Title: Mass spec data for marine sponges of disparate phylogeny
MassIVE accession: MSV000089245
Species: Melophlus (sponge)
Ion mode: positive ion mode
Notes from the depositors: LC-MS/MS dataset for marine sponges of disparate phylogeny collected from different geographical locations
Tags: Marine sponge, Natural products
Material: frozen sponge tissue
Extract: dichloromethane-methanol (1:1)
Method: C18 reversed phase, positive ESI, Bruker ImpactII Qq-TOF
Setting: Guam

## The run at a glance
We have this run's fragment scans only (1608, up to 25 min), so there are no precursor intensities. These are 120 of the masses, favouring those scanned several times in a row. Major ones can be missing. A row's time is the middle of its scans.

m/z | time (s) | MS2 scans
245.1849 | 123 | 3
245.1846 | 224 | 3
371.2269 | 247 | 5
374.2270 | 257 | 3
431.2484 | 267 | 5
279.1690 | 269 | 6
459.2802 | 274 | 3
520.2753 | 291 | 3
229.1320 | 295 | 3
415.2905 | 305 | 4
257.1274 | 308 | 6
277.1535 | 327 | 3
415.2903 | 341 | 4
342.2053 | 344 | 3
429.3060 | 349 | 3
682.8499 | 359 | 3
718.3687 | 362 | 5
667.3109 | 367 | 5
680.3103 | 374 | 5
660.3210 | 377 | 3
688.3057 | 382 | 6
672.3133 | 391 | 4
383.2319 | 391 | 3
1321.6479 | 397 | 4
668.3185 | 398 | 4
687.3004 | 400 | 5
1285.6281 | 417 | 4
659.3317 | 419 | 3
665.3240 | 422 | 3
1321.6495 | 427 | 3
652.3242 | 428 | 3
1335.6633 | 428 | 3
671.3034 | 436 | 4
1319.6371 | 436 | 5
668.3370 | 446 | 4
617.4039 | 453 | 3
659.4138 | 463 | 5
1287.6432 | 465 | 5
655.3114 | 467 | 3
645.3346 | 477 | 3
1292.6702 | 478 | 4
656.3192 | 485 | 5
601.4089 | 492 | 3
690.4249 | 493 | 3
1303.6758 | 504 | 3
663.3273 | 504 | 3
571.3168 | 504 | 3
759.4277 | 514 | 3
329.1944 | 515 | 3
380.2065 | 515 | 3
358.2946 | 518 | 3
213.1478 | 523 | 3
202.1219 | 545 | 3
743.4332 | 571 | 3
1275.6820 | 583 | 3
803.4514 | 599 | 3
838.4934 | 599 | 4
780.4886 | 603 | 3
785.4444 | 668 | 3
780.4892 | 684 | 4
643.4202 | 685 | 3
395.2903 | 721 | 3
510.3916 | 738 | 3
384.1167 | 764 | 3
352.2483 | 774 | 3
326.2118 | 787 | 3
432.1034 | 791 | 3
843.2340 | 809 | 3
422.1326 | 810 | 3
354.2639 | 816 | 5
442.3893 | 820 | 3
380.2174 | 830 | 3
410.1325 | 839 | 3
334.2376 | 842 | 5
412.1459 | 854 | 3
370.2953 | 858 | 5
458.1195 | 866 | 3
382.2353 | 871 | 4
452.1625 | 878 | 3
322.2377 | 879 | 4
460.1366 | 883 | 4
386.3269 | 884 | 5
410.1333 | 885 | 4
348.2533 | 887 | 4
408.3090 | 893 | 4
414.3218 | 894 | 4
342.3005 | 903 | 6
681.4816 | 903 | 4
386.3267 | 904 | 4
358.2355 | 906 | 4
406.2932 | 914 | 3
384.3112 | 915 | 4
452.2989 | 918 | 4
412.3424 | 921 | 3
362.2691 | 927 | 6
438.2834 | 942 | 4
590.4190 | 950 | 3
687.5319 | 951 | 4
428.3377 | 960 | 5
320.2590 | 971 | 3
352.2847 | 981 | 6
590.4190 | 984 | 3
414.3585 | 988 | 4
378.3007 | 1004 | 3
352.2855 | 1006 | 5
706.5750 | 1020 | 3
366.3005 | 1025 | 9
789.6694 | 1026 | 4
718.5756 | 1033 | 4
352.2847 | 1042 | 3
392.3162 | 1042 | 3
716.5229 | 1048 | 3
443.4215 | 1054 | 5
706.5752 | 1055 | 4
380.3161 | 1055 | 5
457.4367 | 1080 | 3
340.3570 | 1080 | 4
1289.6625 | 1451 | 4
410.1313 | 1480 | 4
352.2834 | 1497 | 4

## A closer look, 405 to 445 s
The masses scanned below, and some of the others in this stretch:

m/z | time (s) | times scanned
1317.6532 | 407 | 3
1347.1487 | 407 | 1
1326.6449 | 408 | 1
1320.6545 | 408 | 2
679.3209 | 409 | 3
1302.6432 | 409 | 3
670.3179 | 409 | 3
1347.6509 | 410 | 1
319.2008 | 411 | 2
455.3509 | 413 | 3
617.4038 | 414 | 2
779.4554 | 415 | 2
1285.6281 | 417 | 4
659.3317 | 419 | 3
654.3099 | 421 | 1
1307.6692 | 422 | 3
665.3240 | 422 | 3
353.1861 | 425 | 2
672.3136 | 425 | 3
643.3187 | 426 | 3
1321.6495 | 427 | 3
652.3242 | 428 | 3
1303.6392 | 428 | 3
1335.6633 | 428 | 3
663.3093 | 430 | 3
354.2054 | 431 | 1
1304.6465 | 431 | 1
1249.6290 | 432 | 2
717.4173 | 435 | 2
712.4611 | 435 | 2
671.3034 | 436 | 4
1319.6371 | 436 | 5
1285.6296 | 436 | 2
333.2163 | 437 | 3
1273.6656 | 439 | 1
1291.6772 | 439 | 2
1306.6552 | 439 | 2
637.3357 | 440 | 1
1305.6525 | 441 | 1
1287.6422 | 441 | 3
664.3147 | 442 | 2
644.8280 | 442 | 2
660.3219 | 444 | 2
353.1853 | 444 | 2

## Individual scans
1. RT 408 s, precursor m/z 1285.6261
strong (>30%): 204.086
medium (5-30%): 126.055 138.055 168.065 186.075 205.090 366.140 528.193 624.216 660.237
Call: [M+H-H2O]+ of C62H98N2O27; a weak lead is Sarasinoside M, CC(=O)NC1C(OC2COC(OC3CCC4(C)C5=CCC6(C)C(=C(CCC4C3(C)C)O5)CCC6C(C)CC(=O)C=C(C)C)C(OC3OC(COC4OC(CO)C(O)C(O)C4OC4OC(CO)C(O)C(O)C4O)C(O)C(O)C3NC(C)=O)C2O)OC(CO)C(O)C1O or something close to it.
Fragment ions: 366.140 C14H24NO10+; 204.086 C8H14NO5+; 186.075 C8H12NO4+; 168.065 C8H10NO3+; 138.055 C7H8NO2+; 126.055 C6H8NO2+

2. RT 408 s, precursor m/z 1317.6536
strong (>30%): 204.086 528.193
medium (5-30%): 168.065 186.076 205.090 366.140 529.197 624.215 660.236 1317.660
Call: Likely Sarasinoside H2/I2, COC1CC(C(C)CC(=O)C=C(C)C)C2(C)CCC3(O)C(=C12)CCC1C(C)(C)C(OC2OCC(OC4OC(CO)C(O)C(O)C4NC(C)=O)C(O)C2OC2OC(COC4OC(CO)C(O)C(O)C4OC4OC(CO)C(O)C(O)C4O)C(O)C(O)C2NC(C)=O)CCC13C or a close isomer (C63H102N2O28, [M+H-H2O]+). Likely class: Steroids and steroid derivatives.
Possible structures for C63H102N2O28 [M+H-H2O]+ (probability): Sarasinoside H2/I2, COC1CC(C(C)CC(=O)C=C(C)C)C2(C)CCC3(O)C(=C12)CCC1C(C)(C)C(OC2OCC(OC4OC(CO)C(O)C(O)C4NC(C)=O)C(O)C2OC2OC(COC4OC(CO)C(O)C(O)C4OC4OC(CO)C(O)C(O)C4O)C(O)C(O)C2NC(C)=O)CCC13C 0.11; none of these 0.89
Fragment ions: 1317.660 precursor; 366.140 C14H24NO10+; 204.086 C8H14NO5+; 186.076 C8H12NO4+; 168.065 C8H10NO3+

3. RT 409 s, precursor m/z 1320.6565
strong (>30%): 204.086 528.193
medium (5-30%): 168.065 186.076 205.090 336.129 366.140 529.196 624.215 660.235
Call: Ion formula probably C63H102NO28+.
Fragment ions: 366.140 C14H24NO10+; 336.129 C13H22NO9+; 204.086 C8H14NO5+; 186.076 C8H12NO4+; 168.065 C8H10NO3+

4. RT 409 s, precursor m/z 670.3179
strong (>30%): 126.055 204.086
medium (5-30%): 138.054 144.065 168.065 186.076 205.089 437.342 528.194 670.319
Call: Low-mass fragments fit 144.065 C6H10NO3+. Candidate ion formulas, none certain: C34H49NNaO11+, score 0.10.

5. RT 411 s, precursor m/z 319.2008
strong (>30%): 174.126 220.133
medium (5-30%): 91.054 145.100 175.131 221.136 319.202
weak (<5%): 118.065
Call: Ion formula probably C18H27N2O3+.
Fragment ions: 319.202 precursor; 220.133 C13H18NO2+ (loss of C5H9NO); 174.126 C12H16N+; 145.100 C11H13+; 118.065 C8H8N+; 91.054 C7H7+

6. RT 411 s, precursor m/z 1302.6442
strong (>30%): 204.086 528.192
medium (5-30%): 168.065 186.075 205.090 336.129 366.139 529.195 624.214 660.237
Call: Ion formula probably C62H100N3O26+. Another ion of the same compound would help confirm this.
Fragment ions: 366.139 C14H24NO10+; 336.129 C13H22NO9+; 204.086 C8H14NO5+; 186.075 C8H12NO4+; 168.065 C8H10NO3+

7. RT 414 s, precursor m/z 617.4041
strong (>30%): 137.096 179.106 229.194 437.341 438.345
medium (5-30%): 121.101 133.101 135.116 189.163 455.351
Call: Ion formula probably C36H57O8+.
Fragment ions: 455.351 C30H47O3+; 437.341 C30H45O2+; 229.194 C17H25+; 189.163 C14H21+; 179.106 C11H15O2+; 137.096 C9H13O+; 135.116 C10H15+; 133.101 C10H13+; 121.101 C9H13+

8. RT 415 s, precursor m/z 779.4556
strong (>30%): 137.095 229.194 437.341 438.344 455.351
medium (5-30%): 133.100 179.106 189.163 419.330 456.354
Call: Ion formula probably C42H67O13+.
Fragment ions: 455.351 C30H47O3+; 437.341 C30H45O2+; 419.330 C30H43O+; 229.194 C17H25+; 189.163 C14H21+; 179.106 C11H15O2+; 137.095 C9H13O+; 133.100 C10H13+

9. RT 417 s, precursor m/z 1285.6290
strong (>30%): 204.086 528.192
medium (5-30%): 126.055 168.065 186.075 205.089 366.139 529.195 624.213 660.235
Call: [M+H-H2O]+ of C62H98N2O27; a weak lead is Sarasinoside M, CC(=O)NC1C(OC2COC(OC3CCC4(C)C5=CCC6(C)C(=C(CCC4C3(C)C)O5)CCC6C(C)CC(=O)C=C(C)C)C(OC3OC(COC4OC(CO)C(O)C(O)C4OC4OC(CO)C(O)C(O)C4O)C(O)C(O)C3NC(C)=O)C2O)OC(CO)C(O)C1O or something close to it.
Fragment ions: 366.139 C14H24NO10+; 204.086 C8H14NO5+; 186.075 C8H12NO4+; 168.065 C8H10NO3+; 126.055 C6H8NO2+

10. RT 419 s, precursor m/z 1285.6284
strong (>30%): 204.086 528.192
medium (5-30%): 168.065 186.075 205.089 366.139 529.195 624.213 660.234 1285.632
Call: [M+H-H2O]+ of C62H98N2O27; a weak lead is Sarasinoside M, CC(=O)NC1C(OC2COC(OC3CCC4(C)C5=CCC6(C)C(=C(CCC4C3(C)C)O5)CCC6C(C)CC(=O)C=C(C)C)C(OC3OC(COC4OC(CO)C(O)C(O)C4OC4OC(CO)C(O)C(O)C4O)C(O)C(O)C3NC(C)=O)C2O)OC(CO)C(O)C1O or something close to it.
Fragment ions: 1285.632 precursor; 366.139 C14H24NO10+; 204.086 C8H14NO5+; 186.075 C8H12NO4+; 168.065 C8H10NO3+

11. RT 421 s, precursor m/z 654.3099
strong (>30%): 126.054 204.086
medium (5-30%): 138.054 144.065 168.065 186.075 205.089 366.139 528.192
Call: Ion formula probably C32H48NO13+.
Fragment ions: 366.139 C14H24NO10+; 204.086 C8H14NO5+; 186.075 C8H12NO4+; 168.065 C8H10NO3+; 144.065 C6H10NO3+; 138.054 C7H8NO2+; 126.054 C6H8NO2+

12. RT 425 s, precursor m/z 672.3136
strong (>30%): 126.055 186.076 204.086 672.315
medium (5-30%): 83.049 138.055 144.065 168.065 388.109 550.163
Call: Low-mass fragments fit 144.065 C6H10NO3+. Candidate ion formulas, none certain: C39H46NO9+, score 0.10.

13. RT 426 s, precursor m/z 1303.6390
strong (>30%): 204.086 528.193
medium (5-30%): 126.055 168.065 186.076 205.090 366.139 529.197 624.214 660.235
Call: [M+H]+ of C62H98N2O27; a weak lead is Sarasinoside M, CC(=O)NC1C(OC2COC(OC3CCC4(C)C5=CCC6(C)C(=C(CCC4C3(C)C)O5)CCC6C(C)CC(=O)C=C(C)C)C(OC3OC(COC4OC(CO)C(O)C(O)C4OC4OC(CO)C(O)C(O)C4O)C(O)C(O)C3NC(C)=O)C2O)OC(CO)C(O)C1O or something close to it.
Possible structures (probability): Sarasinoside M, CC(=O)NC1C(OC2COC(OC3CCC4(C)C5=CCC6(C)C(=C(CCC4C3(C)C)O5)CCC6C(C)CC(=O)C=C(C)C)C(OC3OC(COC4OC(CO)C(O)C(O)C4OC4OC(CO)C(O)C(O)C4O)C(O)C(O)C3NC(C)=O)C2O)OC(CO)C(O)C1O as [M+H]+ 0.07; Sarasinoside H1/I1/O/P/Q/R, CC(=O)NC1C(OC2COC(OC3CCC4(C)C(CCC5=C6C(O)CC(C(C)CC(=O)C=C(C)C)C6(C)CCC54O)C3(C)C)C(OC3OC(COC4OC(CO)C(O)C(O)C4OC4OC(CO)C(O)C(O)C4O)C(O)C(O)C3NC(C)=O)C2O)OC(CO)C(O)C1O as [M+H-H2O]+ 0.05; none of these 0.88
Fragment ions: 366.139 C14H24NO10+; 204.086 C8H14NO5+; 186.076 C8H12NO4+; 168.065 C8H10NO3+; 126.055 C6H8NO2+

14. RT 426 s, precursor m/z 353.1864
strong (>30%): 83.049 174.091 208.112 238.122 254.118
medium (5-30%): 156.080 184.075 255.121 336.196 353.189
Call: C21H25N2O3+; most likely C21H24N2O3 as [M+H]+. No structure assigned. Likely class: Carboxylic acids and derivatives.
Possible structures for C21H24N2O3 [M+H]+ (probability): O=C(O)C(Cc1ccccc1)NC(C(=O)N1CCCC1)c1ccccc1 (in silico) 0.10; none of these 0.90
Fragment ions: 353.189 precursor; 254.118 C16H16NO2+ (loss of C5H9NO); 238.122 C16H16NO+; 208.112 C15H14N+; 184.075 C12H10NO+; 174.091 C11H12NO+; 156.080 C11H10N+; 83.049 C5H7O+

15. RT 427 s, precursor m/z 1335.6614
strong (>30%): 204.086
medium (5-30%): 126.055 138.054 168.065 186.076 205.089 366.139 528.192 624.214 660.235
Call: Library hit: Sarasinoside H2/I2; C63H102N2O28; [M+H]+; COC1CC(C(C)CC(=O)C=C(C)C)C2(C)CCC3(O)C(=C12)CCC1C(C)(C)C(OC2OCC(OC4OC(CO)C(O)C(O)C4NC(C)=O)C(O)C2OC2OC(COC4OC(CO)C(O)C(O)C4OC4OC(CO)C(O)C(O)C4O)C(O)C(O)C2NC(C)=O)CCC13C. Regioisomers cannot be ruled out by MS2. (Lipids and lipid-like molecules / Steroids and steroid derivatives).
Fragment ions: 366.139 C14H24NO10+; 204.086 C8H14NO5+; 186.076 C8H12NO4+; 168.065 C8H10NO3+; 138.054 C7H8NO2+; 126.055 C6H8NO2+

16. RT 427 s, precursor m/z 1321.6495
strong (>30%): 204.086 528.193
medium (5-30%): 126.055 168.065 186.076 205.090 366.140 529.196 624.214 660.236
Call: Composition C62H99N2O28+; not identified further. Likely class: Steroids and steroid derivatives. The selected precursor is its M+2 isotope peak.

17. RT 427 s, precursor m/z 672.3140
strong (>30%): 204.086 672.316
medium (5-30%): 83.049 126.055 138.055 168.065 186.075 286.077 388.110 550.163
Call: Unknown.

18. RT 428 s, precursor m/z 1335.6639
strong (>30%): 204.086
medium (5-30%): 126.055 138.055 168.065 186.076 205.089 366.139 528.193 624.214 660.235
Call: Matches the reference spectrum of Sarasinoside H2/I2. Formula C63H102N2O28, ion [M+H]+, structure COC1CC(C(C)CC(=O)C=C(C)C)C2(C)CCC3(O)C(=C12)CCC1C(C)(C)C(OC2OCC(OC4OC(CO)C(O)C(O)C4NC(C)=O)C(O)C2OC2OC(COC4OC(CO)C(O)C(O)C4OC4OC(CO)C(O)C(O)C4O)C(O)C(O)C2NC(C)=O)CCC13C. Isomers are not excluded. Class: Lipids and lipid-like molecules > Steroids and steroid derivatives.
Fragment ions: 366.139 C14H24NO10+; 204.086 C8H14NO5+; 186.076 C8H12NO4+; 168.065 C8H10NO3+; 138.055 C7H8NO2+; 126.055 C6H8NO2+

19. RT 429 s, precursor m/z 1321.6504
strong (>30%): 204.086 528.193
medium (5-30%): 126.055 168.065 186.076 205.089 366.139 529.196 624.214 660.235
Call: Composition C62H99N2O28+; not identified further. The selected precursor is its M+2 isotope peak.

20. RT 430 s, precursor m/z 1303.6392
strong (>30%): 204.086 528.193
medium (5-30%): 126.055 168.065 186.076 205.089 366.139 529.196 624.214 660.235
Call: [M+H]+ of C62H98N2O27; a weak lead is Sarasinoside M, CC(=O)NC1C(OC2COC(OC3CCC4(C)C5=CCC6(C)C(=C(CCC4C3(C)C)O5)CCC6C(C)CC(=O)C=C(C)C)C(OC3OC(COC4OC(CO)C(O)C(O)C4OC4OC(CO)C(O)C(O)C4O)C(O)C(O)C3NC(C)=O)C2O)OC(CO)C(O)C1O or something close to it.
Possible structures (probability): Sarasinoside M, CC(=O)NC1C(OC2COC(OC3CCC4(C)C5=CCC6(C)C(=C(CCC4C3(C)C)O5)CCC6C(C)CC(=O)C=C(C)C)C(OC3OC(COC4OC(CO)C(O)C(O)C4OC4OC(CO)C(O)C(O)C4O)C(O)C(O)C3NC(C)=O)C2O)OC(CO)C(O)C1O as [M+H]+ 0.07; Sarasinoside H1/I1/O/P/Q/R, CC(=O)NC1C(OC2COC(OC3CCC4(C)C(CCC5=C6C(O)CC(C(C)CC(=O)C=C(C)C)C6(C)CCC54O)C3(C)C)C(OC3OC(COC4OC(CO)C(O)C(O)C4OC4OC(CO)C(O)C(O)C4O)C(O)C(O)C3NC(C)=O)C2O)OC(CO)C(O)C1O as [M+H-H2O]+ 0.05; none of these 0.88
Fragment ions: 366.139 C14H24NO10+; 204.086 C8H14NO5+; 186.076 C8H12NO4+; 168.065 C8H10NO3+; 126.055 C6H8NO2+

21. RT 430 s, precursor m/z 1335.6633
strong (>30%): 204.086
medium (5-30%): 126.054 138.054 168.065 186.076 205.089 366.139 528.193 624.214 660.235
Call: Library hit: Sarasinoside H2/I2; C63H102N2O28; [M+H]+; COC1CC(C(C)CC(=O)C=C(C)C)C2(C)CCC3(O)C(=C12)CCC1C(C)(C)C(OC2OCC(OC4OC(CO)C(O)C(O)C4NC(C)=O)C(O)C2OC2OC(COC4OC(CO)C(O)C(O)C4OC4OC(CO)C(O)C(O)C4O)C(O)C(O)C2NC(C)=O)CCC13C. A positional isomer or stereoisomer could give the same spectrum. Class: Steroids and steroid derivatives.
Fragment ions: 366.139 C14H24NO10+; 204.086 C8H14NO5+; 186.076 C8H12NO4+; 168.065 C8H10NO3+; 138.054 C7H8NO2+; 126.054 C6H8NO2+

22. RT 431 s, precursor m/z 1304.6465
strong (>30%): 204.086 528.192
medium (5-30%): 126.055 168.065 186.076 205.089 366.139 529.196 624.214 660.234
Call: [M+H]+ of C62H98N2O27; a weak lead is Sarasinoside M, CC(=O)NC1C(OC2COC(OC3CCC4(C)C5=CCC6(C)C(=C(CCC4C3(C)C)O5)CCC6C(C)CC(=O)C=C(C)C)C(OC3OC(COC4OC(CO)C(O)C(O)C4OC4OC(CO)C(O)C(O)C4O)C(O)C(O)C3NC(C)=O)C2O)OC(CO)C(O)C1O or something close to it. The selected precursor is its M+1 isotope peak.

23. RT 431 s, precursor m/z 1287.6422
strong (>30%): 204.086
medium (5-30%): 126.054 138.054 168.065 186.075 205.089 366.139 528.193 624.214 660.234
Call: [M+H-H2O]+ of C62H98N2O27; a weak lead is Sarasinoside M, CC(=O)NC1C(OC2COC(OC3CCC4(C)C5=CCC6(C)C(=C(CCC4C3(C)C)O5)CCC6C(C)CC(=O)C=C(C)C)C(OC3OC(COC4OC(CO)C(O)C(O)C4OC4OC(CO)C(O)C(O)C4O)C(O)C(O)C3NC(C)=O)C2O)OC(CO)C(O)C1O or something close to it. The selected precursor is its M+2 isotope peak.

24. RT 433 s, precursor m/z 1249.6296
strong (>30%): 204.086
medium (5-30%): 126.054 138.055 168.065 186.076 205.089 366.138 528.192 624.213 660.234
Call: [M+H]+ of C59H96N2O26; a weak lead is CC(=O)CC(C)C1CCC2C3=C(CCC21C)C1(C)CCC(OC2OCC(OC4OC(CO)C(O)C(O)C4NC(C)=O)C(O)C2OC2OC(COC4OC(CO)C(O)C(O)C4OC4OC(CO)C(O)C(O)C4O)C(O)C(O)C2NC(C)=O)C(C)(C)C1CC3 or something close to it. Likely class: Organooxygen compounds.
Possible structures for C59H96N2O26 [M+H]+ (probability): CC(=O)CC(C)C1CCC2C3=C(CCC21C)C1(C)CCC(OC2OCC(OC4OC(CO)C(O)C(O)C4NC(C)=O)C(O)C2OC2OC(COC4OC(CO)C(O)C(O)C4OC4OC(CO)C(O)C(O)C4O)C(O)C(O)C2NC(C)=O)C(C)(C)C1CC3 0.29; none of these 0.71
Fragment ions: 366.138 C14H24NO10+; 204.086 C8H14NO5+; 186.076 C8H12NO4+; 168.065 C8H10NO3+; 138.055 C7H8NO2+; 126.054 C6H8NO2+

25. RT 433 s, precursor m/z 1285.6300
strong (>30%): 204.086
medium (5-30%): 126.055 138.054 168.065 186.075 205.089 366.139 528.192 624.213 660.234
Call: [M+H-H2O]+ of C62H98N2O27; a weak lead is Sarasinoside M, CC(=O)NC1C(OC2COC(OC3CCC4(C)C5=CCC6(C)C(=C(CCC4C3(C)C)O5)CCC6C(C)CC(=O)C=C(C)C)C(OC3OC(COC4OC(CO)C(O)C(O)C4OC4OC(CO)C(O)C(O)C4O)C(O)C(O)C3NC(C)=O)C2O)OC(CO)C(O)C1O or something close to it.
Fragment ions: 366.139 C14H24NO10+; 204.086 C8H14NO5+; 186.075 C8H12NO4+; 168.065 C8H10NO3+; 138.054 C7H8NO2+; 126.055 C6H8NO2+

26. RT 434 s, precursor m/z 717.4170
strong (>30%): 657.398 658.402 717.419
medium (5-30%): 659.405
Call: C38H62NaO11+; most likely C38H62O11 as [M+Na]+. No structure assigned.
Possible structures for C38H62O11 [M+Na]+ (probability): CC(=O)OC(C)(C)CCC(=O)C(C)C1C(O)CC2(C)C3CC=C4C(CC(OC5OC(CO)C(O)C(O)C5O)C(O)C4(C)C)C3(C)CCC12C 0.06; Pouoside F, CC(=O)OC1(C)CCC(OC2OC(CO)C(O)C(O)C2O)C(C)(C)C1CCC(C)=CCC(O)C=C(C)C(O)CC1C(C)=CCC(=O)C1(C)C 0.05; CC(=O)OC(C)(C)CCC(=O)C(C)(O)C1C(O)CC2(C)C3CC=C4C(CC(C5OC(CO)C(O)C(O)C5O)C(O)C4(C)C)C3(C)CCC12C 0.03; none of these 0.86

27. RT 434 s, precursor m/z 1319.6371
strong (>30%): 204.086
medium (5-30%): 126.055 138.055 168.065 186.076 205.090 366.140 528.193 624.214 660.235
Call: Composition C62H99N2O28+; not identified further. Likely class: Steroids and steroid derivatives.
Fragment ions: 366.140 C14H24NO10+; 204.086 C8H14NO5+; 186.076 C8H12NO4+; 168.065 C8H10NO3+; 138.055 C7H8NO2+; 126.055 C6H8NO2+

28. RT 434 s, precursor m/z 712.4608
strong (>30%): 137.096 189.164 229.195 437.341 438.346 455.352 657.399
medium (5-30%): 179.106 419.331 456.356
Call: Appears at about the same time as scan 26, and together they fit one molecule, C38H62O11, as [M+Na]+ there and [M+NH4]+ here. So this ion is probably C38H66NO11+.
Possible structures for C38H62O11 [M+NH4]+ (probability): Pouoside F, CC(=O)OC1(C)CCC(OC2OC(CO)C(O)C(O)C2O)C(C)(C)C1CCC(C)=CCC(O)C=C(C)C(O)CC1C(C)=CCC(=O)C1(C)C 0.10; none of these 0.90
Fragment ions: 455.352 C30H47O3+; 229.195 C17H25+; 189.164 C14H21+; 179.106 C11H15O2+; 137.096 C9H13O+

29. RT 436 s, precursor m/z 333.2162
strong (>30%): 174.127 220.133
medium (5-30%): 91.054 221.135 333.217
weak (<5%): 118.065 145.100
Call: Candidate ion formulas, none certain: C19H29N2O3+, score 0.79. Top candidate: [M+H]+ of C19H28N2O3. Assuming C19H29N2O3+: fragments: 220.133 C13H18NO2+, 174.127 C12H16N+, 145.100 C11H13+, 118.065 C8H8N+, 91.054 C7H7+.

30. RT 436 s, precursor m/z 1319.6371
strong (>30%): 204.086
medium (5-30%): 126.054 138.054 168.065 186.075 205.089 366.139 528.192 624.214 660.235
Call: Composition C62H99N2O28+; not identified further. Likely class: Steroids and steroid derivatives.
Fragment ions: 366.139 C14H24NO10+; 204.086 C8H14NO5+; 186.075 C8H12NO4+; 168.065 C8H10NO3+; 138.054 C7H8NO2+; 126.054 C6H8NO2+

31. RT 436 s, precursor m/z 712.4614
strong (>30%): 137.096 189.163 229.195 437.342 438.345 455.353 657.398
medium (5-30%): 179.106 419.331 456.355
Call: Comes out with scan 26, and together they fit one molecule, C38H62O11, as [M+Na]+ there and [M+NH4]+ here. That would make the ion C38H66NO11+.
Possible structures for C38H62O11 [M+NH4]+ (probability): Pouoside F, CC(=O)OC1(C)CCC(OC2OC(CO)C(O)C(O)C2O)C(C)(C)C1CCC(C)=CCC(O)C=C(C)C(O)CC1C(C)=CCC(=O)C1(C)C 0.10; none of these 0.90
Fragment ions: 455.353 C30H47O3+; 229.195 C17H25+; 189.163 C14H21+; 179.106 C11H15O2+; 137.096 C9H13O+

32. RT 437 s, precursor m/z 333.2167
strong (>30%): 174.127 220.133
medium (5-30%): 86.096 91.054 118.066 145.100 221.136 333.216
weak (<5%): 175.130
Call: Candidate ion formulas, none certain: C19H29N2O3+, score 0.79. Top candidate: [M+H]+ of C19H28N2O3. Assuming C19H29N2O3+: assigned product ions: 220.133 C13H18NO2+, 174.127 C12H16N+, 145.100 C11H13+, 118.066 C8H8N+, 91.054 C7H7+, 86.096 C5H12N+.

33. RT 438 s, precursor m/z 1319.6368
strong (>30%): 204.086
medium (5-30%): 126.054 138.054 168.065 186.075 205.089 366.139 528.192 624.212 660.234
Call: Composition C62H99N2O28+; not identified further. Likely class: Steroids and steroid derivatives.
Fragment ions: 366.139 C14H24NO10+; 204.086 C8H14NO5+; 186.075 C8H12NO4+; 168.065 C8H10NO3+; 138.054 C7H8NO2+; 126.054 C6H8NO2+

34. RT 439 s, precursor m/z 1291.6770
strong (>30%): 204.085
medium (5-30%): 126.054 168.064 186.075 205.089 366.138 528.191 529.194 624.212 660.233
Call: Composition C62H103N2O26+; not identified further.
Fragment ions: 366.138 C14H24NO10+; 204.085 C8H14NO5+; 186.075 C8H12NO4+; 168.064 C8H10NO3+; 126.054 C6H8NO2+

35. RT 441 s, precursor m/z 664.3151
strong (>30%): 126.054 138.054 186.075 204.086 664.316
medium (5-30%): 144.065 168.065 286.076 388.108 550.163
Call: Ion formula probably C30H50NO15+.
Fragment ions: 664.316 precursor; 388.108 C12H22NO13+; 286.076 C8H16NO10+; 204.086 C8H14NO5+; 186.075 C8H12NO4+; 168.065 C8H10NO3+; 144.065 C6H10NO3+; 138.054 C7H8NO2+; 126.054 C6H8NO2+

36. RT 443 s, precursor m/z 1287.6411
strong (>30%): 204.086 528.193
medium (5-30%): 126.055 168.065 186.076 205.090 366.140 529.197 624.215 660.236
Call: [M+H-H2O]+ of C62H98N2O27; a weak lead is Sarasinoside M, CC(=O)NC1C(OC2COC(OC3CCC4(C)C5=CCC6(C)C(=C(CCC4C3(C)C)O5)CCC6C(C)CC(=O)C=C(C)C)C(OC3OC(COC4OC(CO)C(O)C(O)C4OC4OC(CO)C(O)C(O)C4O)C(O)C(O)C3NC(C)=O)C2O)OC(CO)C(O)C1O or something close to it. The selected precursor is its M+2 isotope peak.

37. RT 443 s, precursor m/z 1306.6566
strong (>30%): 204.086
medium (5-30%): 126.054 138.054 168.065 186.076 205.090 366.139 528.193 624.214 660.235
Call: Composition C62H101N2O27+; not identified further. The selected precursor is its M+1 isotope peak.

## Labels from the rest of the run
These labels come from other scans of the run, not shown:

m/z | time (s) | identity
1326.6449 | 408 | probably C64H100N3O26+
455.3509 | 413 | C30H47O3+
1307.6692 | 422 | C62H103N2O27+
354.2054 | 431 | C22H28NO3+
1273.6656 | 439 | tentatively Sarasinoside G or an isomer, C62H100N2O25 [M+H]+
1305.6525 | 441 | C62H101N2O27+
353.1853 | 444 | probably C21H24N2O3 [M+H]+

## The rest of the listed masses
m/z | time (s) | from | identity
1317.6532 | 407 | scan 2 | likely Sarasinoside H2/I2 or an isomer, C63H102N2O28 [M+H-H2O]+
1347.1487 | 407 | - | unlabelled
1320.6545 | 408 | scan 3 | tentatively C63H102NO28+
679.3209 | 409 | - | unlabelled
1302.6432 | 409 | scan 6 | tentatively C62H100N3O26+
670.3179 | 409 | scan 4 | unlabelled
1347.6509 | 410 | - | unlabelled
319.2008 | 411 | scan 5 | tentatively C18H27N2O3+
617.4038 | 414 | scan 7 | tentatively C36H57O8+
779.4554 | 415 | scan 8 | tentatively C42H67O13+
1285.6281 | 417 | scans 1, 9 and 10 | tentatively Sarasinoside M or an isomer, C62H98N2O27 [M+H-H2O]+
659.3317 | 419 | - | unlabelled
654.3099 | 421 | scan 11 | tentatively C32H48NO13+
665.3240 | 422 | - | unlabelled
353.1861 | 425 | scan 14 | probably C21H24N2O3 [M+H]+
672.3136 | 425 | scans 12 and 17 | unlabelled
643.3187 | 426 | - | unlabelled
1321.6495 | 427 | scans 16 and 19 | perhaps an isotope peak of C62H99N2O28+
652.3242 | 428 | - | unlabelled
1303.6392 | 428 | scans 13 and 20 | tentatively Sarasinoside M or an isomer, C62H98N2O27 [M+H]+
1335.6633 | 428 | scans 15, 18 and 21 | putatively Sarasinoside H2/I2 or an isomer, C63H102N2O28 [M+H]+
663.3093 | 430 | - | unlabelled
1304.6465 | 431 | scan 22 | perhaps an isotope peak of C62H99N2O27+
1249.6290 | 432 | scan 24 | tentatively CC(=O)CC(C)C1CCC2C3=C(CCC21C)C1(C)CCC(OC2OCC(OC4OC(CO)C(O)C(O)C4NC(C)=O)C(O)C2OC2OC(COC4OC(CO)C(O)C(O)C4OC4OC(CO)C(O)C(O)C4O)C(O)C(O)C2NC(C)=O)C(C)(C)C1CC3 or an isomer, C59H96N2O26 [M+H]+
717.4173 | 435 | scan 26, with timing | probably [M+Na]+ of the molecule that gives 712.4611 (C38H62O11)
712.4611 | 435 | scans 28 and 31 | probably C38H62O11 [M+NH4]+
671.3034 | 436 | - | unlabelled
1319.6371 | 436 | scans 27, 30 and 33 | C62H99N2O28+
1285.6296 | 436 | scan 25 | tentatively Sarasinoside M or an isomer, C62H98N2O27 [M+H-H2O]+
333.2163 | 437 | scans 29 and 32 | unlabelled
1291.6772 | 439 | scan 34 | C62H103N2O26+
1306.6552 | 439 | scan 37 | perhaps an isotope peak of C62H101N2O27+
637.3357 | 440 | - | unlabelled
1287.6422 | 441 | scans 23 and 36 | perhaps an isotope peak of C62H97N2O26+
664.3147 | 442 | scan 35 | tentatively C30H50NO15+
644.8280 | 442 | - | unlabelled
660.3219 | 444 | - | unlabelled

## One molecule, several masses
- At 435 s, 2 masses probably come from one molecule, C38H62O11: 712.4611 [M+NH4]+ and 717.4173 [M+Na]+.